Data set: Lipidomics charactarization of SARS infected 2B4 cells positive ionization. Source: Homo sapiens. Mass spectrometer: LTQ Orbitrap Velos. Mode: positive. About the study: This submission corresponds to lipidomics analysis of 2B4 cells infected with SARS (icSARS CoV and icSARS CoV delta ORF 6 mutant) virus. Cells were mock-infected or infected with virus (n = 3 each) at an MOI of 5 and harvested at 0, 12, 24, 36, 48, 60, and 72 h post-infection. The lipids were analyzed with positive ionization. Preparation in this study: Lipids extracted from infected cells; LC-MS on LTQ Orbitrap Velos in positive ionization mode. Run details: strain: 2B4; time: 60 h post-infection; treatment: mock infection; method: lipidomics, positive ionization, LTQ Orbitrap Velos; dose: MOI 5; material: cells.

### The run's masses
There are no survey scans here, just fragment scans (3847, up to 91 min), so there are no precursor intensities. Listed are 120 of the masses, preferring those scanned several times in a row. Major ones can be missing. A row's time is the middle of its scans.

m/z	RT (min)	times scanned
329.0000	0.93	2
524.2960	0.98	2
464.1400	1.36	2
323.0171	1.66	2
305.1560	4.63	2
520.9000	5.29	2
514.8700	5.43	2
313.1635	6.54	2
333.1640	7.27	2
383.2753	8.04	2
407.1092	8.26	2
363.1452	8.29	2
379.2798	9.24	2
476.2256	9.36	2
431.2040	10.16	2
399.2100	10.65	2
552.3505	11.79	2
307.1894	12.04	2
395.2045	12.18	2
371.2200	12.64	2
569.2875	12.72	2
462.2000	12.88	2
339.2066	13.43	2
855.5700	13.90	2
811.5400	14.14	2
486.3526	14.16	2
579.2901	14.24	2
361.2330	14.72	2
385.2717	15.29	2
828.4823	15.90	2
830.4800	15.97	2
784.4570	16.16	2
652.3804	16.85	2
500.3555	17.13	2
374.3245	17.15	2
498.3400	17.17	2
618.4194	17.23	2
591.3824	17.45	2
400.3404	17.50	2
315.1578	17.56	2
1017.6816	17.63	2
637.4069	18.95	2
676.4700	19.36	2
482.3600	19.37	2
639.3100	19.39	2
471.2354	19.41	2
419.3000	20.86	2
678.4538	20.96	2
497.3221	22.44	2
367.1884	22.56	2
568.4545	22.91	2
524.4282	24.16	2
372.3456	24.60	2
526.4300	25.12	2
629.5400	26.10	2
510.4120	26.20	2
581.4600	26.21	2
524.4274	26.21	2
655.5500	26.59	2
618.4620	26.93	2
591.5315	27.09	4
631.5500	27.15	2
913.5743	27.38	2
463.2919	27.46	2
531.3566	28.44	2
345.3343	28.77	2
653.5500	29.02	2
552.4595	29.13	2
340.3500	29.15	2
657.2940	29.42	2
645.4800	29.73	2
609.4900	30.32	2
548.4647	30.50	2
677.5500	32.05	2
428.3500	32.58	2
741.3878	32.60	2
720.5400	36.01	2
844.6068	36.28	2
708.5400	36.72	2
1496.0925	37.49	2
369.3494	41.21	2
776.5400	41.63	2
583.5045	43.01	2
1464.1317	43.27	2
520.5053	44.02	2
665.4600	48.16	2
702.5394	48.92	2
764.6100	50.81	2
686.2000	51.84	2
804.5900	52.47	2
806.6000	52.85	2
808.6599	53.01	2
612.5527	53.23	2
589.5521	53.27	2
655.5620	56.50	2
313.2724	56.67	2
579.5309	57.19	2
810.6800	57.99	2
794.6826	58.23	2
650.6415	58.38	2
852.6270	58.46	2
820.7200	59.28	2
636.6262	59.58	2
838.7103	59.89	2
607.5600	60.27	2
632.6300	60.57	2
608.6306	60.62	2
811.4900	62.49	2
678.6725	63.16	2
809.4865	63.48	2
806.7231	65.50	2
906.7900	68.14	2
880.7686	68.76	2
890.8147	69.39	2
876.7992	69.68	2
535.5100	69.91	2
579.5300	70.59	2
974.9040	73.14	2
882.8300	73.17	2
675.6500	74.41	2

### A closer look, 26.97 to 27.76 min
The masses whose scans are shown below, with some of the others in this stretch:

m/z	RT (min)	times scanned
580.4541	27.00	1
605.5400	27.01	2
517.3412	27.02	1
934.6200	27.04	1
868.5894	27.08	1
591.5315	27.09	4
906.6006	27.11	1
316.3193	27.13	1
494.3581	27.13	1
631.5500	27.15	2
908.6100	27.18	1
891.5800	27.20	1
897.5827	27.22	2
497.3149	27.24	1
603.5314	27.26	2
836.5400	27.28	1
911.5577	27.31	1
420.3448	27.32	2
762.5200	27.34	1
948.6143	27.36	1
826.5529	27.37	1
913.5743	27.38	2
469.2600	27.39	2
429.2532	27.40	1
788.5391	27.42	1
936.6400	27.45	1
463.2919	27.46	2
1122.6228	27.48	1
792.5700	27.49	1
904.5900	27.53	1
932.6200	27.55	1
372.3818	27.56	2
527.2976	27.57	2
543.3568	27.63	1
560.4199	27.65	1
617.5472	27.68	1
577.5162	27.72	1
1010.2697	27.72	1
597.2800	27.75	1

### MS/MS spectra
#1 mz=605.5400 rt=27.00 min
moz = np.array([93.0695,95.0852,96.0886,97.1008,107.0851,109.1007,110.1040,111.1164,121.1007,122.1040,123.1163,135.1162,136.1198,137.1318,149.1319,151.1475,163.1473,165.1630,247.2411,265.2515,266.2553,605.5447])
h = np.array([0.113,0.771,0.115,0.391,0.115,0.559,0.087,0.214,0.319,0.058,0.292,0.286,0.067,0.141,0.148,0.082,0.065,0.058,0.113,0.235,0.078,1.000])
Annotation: Candidate ion formulas, none certain: C41H69N2O+ 0.14. Low-mass fragments fit 165.1630 C12H21+, 163.1473 C12H19+, 151.1475 C11H19+, 149.1319 C11H17+, 137.1318 C10H17+, 135.1162 C10H15+, 123.1163 C9H15+, 121.1007 C9H13+, 111.1164 C8H15+, 109.1007 C8H13+, 107.0851 C8H11+, 97.1008 C7H13+, 95.0852 C7H11+, 93.0695 C7H9+.

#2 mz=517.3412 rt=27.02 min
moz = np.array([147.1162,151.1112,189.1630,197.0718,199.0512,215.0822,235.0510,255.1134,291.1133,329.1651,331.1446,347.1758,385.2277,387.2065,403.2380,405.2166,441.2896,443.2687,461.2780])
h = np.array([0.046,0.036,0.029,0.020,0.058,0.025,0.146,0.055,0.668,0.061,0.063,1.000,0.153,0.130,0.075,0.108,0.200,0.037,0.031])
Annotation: Tentative composition C31H50O4P+. Confidence 0.55.
Assigned peaks: 147.1162 C11H15+; 199.0512 C9H12O3P+; 235.0510 C12H12O3P+; 255.1134 C13H20O3P+; 291.1133 C16H20O3P+; 331.1446 C19H24O3P+ loss of C12H26O; 347.1758 C20H28O3P+ loss of C11H22O; 387.2065 C23H32O3P+ loss of C8H18O; 403.2380 C24H36O3P+ loss of C7H14O; 405.2166 C23H34O4P+ loss of C8H16

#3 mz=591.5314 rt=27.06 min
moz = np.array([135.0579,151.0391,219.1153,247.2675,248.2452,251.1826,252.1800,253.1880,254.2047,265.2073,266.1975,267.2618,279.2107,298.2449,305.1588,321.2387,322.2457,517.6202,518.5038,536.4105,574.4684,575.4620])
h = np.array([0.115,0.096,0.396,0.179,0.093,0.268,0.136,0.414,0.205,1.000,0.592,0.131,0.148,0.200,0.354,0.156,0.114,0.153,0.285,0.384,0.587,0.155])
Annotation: Tentative composition C38H71O4+. A better scan would help confirm this.

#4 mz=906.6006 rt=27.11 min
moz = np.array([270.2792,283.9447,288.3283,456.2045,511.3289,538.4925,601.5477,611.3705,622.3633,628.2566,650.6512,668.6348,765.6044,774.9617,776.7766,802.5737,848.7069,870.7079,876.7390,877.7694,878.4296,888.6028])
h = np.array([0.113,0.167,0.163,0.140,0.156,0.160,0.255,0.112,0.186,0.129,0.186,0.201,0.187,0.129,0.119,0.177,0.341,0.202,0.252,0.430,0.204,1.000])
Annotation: Tentative composition C47H89NO13P+. Another ion of the same compound would help confirm this.

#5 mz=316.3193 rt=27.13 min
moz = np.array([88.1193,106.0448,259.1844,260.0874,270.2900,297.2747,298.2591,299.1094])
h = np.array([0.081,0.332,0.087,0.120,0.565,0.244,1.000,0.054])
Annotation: Tentative composition C19H42NO2+.

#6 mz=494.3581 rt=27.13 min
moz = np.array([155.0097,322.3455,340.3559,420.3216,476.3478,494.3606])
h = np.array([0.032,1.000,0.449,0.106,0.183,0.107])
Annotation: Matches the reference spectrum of LPE O-20:1: C25H52NO6P, ion [M+H]+. Class: ether lysophosphatidylethanolamine.
Assigned peaks: 155.0097 C3H8O5P+; 322.3455 C22H44N+ loss of C3H9O6P; 476.3478 C25H51NO5P+ loss of H2O; 494.3606 C25H53NO6P+ precursor

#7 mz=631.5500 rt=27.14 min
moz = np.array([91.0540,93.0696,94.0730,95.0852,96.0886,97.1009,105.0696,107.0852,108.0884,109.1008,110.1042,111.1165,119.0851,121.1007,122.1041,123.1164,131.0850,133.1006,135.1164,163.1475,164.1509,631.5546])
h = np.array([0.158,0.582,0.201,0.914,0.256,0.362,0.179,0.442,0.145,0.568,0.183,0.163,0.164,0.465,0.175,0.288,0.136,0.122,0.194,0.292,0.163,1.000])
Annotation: Candidate ion formulas, none certain: C37H75O7+ 0.09. Low-mass fragments fit 163.1475 C12H19+, 135.1164 C10H15+, 133.1006 C10H13+, 131.0850 C10H11+, 123.1164 C9H15+, 121.1007 C9H13+, 119.0851 C9H11+, 111.1165 C8H15+, 109.1008 C8H13+, 107.0852 C8H11+, 105.0696 C8H9+, 97.1009 C7H13+, 95.0852 C7H11+, 93.0696 C7H9+, 91.0540 C7H7+. Often a marker: 91.0540 (benzyl or tropylium); isomers are possible.

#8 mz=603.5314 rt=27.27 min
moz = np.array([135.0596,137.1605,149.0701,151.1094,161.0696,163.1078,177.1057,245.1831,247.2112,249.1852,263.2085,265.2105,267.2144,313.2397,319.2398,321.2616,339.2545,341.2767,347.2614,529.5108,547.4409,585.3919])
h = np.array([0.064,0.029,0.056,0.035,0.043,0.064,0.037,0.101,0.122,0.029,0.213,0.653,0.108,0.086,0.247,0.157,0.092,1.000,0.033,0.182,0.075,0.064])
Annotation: Tentative composition C39H71O4+. A better scan would help confirm this. Some main peaks are unassigned, so the spectrum may be mixed.

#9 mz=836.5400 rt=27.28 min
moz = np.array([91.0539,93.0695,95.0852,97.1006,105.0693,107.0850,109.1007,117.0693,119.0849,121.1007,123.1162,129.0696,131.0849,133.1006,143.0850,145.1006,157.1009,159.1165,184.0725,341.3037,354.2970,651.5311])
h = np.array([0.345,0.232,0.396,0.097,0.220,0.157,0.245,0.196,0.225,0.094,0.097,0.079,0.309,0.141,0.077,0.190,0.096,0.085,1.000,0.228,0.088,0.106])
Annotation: [M+H]+ of PS 40:6, C46H78NO10P. Confidence 0.96.
Assigned peaks: 91.0539 C7H7+; 93.0695 C7H9+; 95.0852 C7H11+; 97.1006 C7H13+; 105.0693 C8H9+; 107.0850 C8H11+; 109.1007 C8H13+; 117.0693 C9H9+; 119.0849 C9H11+; 121.1007 C9H13+; 123.1162 C9H15+; 129.0696 C10H9+; 131.0849 C10H11+; 133.1006 C10H13+; 143.0850 C11H11+; 145.1006 C11H13+; 157.1009 C12H13+; 159.1165 C12H15+; 184.0725 C5H15NO4P+; 341.3037 C21H41O3+; 354.2970 C21H40NO3+

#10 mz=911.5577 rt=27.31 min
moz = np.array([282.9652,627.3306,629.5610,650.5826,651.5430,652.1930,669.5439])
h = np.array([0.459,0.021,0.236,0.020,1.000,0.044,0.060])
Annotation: Probably PI 38:3, C47H85O13P, as [M+Na]+. A better scan would help confirm this. Confidence 0.74.

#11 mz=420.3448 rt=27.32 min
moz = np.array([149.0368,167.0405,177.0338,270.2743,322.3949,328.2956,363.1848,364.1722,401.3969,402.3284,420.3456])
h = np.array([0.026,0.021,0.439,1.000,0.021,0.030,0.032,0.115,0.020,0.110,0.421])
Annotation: Tentative composition C26H46NO3+. A better scan would help confirm this. Some main peaks are unassigned, so the spectrum may be mixed.

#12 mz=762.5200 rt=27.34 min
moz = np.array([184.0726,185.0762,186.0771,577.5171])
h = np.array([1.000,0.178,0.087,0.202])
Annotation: Likely formula C40H76NO10P ([M+H]+, ion C40H77NO10P+). Confidence 1.00. Likely class: Glycerophospholipids.
Assigned peaks: 184.0726 C5H15NO4P+; 577.5171 C37H69O4+ loss of C3H8NO6P

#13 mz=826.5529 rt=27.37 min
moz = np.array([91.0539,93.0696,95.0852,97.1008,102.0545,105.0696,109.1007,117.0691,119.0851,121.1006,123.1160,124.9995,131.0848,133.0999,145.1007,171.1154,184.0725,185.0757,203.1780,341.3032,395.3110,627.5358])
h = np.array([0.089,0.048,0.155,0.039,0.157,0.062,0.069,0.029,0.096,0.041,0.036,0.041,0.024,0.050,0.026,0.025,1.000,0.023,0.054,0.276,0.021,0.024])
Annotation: [M+H]+ of PS 39:4, C45H80NO10P. Confidence 0.93.
Assigned peaks: 91.0539 C7H7+; 93.0696 C7H9+; 95.0852 C7H11+; 102.0545 C4H8NO2+; 105.0696 C8H9+; 109.1007 C8H13+; 119.0851 C9H11+; 121.1006 C9H13+; 124.9995 C2H6O4P+; 133.0999 C10H13+; 184.0725 C5H15NO4P+; 203.1780 C15H23+; 341.3032 C21H41O3+

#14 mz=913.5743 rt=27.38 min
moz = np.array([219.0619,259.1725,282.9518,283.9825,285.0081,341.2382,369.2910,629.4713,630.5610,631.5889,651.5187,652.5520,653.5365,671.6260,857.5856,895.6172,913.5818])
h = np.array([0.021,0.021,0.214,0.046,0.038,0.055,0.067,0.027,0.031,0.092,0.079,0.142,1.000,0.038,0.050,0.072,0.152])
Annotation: Tentative composition C47H87NaO13P+. Confidence 0.70.

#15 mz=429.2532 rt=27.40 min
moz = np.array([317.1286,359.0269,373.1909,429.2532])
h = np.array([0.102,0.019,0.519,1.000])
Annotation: Candidate ion formulas, none certain: C16H37N4O9+ 0.10. Neutral losses: C4H8 to 373.1909.

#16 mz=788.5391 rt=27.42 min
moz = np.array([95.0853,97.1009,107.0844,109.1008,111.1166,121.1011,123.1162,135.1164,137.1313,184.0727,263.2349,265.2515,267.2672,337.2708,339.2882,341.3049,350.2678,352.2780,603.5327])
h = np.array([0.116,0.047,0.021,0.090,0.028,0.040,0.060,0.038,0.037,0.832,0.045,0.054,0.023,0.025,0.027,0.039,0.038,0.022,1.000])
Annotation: Level 3: PS 36:2 | C42H78NO10P | [M+H]+.
Assigned peaks: 95.0853 C7H11+; 97.1009 C7H13+; 109.1008 C8H13+; 121.1011 C9H13+; 123.1162 C9H15+; 263.2349 C18H31O+; 265.2515 C18H33O+; 603.5327 C39H71O4+ loss of C3H8NO6P

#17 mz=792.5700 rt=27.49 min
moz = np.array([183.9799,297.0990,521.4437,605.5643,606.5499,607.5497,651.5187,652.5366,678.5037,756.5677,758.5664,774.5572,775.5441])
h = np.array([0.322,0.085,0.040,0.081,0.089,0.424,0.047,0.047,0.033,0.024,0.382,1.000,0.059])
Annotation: Probably PS 36:0, C42H82NO10P, as [M+H]+. A better scan would help confirm this. Confidence 0.86.
Assigned peaks: 651.5187 C39H71O7+; 774.5572 C42H81NO9P+ loss of H2O; 775.5441 C42H80O10P+ loss of NH3

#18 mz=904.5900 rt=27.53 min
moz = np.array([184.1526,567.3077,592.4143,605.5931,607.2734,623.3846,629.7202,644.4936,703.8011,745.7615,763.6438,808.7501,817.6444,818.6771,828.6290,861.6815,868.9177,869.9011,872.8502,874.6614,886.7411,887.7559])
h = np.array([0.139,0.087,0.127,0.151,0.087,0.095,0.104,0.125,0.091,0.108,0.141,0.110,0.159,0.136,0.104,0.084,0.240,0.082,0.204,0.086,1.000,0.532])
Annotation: Tentative composition C47H87NO13P+. A better scan would help confirm this. Some main peaks are unassigned, so the spectrum may be mixed.

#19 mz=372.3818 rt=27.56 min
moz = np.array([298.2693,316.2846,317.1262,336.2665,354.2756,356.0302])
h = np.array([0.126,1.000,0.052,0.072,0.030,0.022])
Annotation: The ion is C23H50NO2+. A better scan would help confirm this. Some main peaks are unassigned, so the spectrum may be mixed.

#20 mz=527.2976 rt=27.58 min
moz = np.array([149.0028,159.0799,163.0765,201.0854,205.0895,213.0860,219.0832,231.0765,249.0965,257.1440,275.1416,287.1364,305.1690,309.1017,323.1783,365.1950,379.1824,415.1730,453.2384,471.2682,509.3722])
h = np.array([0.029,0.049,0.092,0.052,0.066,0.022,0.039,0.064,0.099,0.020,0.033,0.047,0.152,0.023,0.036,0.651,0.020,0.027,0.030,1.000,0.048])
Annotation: Tentative composition C31H43O7+. A better scan would help confirm this. Some main peaks are unassigned, so the spectrum may be mixed.

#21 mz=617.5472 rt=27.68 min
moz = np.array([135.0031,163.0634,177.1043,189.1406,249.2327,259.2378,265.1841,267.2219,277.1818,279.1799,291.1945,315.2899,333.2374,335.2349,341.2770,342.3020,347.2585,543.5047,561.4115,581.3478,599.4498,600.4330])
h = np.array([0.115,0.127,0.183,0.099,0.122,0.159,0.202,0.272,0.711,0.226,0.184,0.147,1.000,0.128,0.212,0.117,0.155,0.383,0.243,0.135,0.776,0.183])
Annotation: The ion is C40H73O4+. A better scan would help confirm this.

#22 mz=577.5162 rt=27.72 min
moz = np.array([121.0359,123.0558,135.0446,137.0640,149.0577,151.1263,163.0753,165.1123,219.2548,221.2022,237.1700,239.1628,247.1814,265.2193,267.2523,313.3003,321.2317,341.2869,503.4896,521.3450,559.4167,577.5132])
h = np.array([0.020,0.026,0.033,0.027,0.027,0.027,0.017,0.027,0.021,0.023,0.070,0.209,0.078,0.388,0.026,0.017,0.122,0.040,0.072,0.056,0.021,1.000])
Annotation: Tentative composition C37H69O4+. A better scan would help confirm this.

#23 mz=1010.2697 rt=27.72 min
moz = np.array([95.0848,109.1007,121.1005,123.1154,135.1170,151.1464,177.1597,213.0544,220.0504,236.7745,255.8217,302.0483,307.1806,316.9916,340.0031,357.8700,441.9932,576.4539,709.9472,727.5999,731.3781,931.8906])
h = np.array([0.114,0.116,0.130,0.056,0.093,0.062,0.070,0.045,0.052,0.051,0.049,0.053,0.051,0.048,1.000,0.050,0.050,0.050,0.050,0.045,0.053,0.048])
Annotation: Low-mass fragments fit 135.1170 C10H15+, 121.1005 C9H13+, 109.1007 C8H13+, 95.0848 C7H11+.

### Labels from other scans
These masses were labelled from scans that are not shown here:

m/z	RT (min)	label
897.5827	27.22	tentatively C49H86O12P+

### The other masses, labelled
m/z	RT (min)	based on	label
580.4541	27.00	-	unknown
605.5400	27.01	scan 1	unknown
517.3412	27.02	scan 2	tentatively C31H50O4P+
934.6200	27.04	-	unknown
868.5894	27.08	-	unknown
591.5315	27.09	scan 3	tentatively C38H71O4+
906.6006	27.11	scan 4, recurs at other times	tentatively C47H89NO13P+ (perhaps background, or a peak's tail)
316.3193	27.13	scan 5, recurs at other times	tentatively C19H42NO2+ (perhaps background, or a peak's tail)
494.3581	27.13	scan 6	putatively LPE O-20:1, C25H52NO6P [M+H]+
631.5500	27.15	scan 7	unknown
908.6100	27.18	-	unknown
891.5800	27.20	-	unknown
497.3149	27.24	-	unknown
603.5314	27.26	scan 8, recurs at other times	tentatively C39H71O4+ (the spectrum may be mixed) (perhaps background, or a peak's tail)
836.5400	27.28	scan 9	PS 40:6, C46H78NO10P [M+H]+
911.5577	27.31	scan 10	likely PI 38:3, C47H85O13P [M+Na]+
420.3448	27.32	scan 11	tentatively C26H46NO3+ (the spectrum may be mixed)
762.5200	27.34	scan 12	probably C40H76NO10P [M+H]+
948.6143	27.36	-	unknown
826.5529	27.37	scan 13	PS 39:4, C45H80NO10P [M+H]+
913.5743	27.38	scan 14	tentatively C47H87NaO13P+
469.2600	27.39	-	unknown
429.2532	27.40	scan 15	unknown
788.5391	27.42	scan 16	PS 36:2, C42H78NO10P [M+H]+
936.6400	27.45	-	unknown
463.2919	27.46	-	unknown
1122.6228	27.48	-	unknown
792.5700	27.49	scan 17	likely PS 36:0, C42H82NO10P [M+H]+
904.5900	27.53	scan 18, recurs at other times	tentatively C47H87NO13P+ (the spectrum may be mixed) (perhaps background, or a peak's tail)
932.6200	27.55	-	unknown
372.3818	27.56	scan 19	probably C23H50NO2+ (the spectrum may be mixed)
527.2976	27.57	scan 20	tentatively C31H43O7+ (the spectrum may be mixed)
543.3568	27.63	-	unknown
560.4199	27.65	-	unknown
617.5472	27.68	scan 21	probably C40H73O4+
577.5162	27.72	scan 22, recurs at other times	tentatively C37H69O4+ (perhaps background, or a peak's tail)
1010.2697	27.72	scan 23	unknown
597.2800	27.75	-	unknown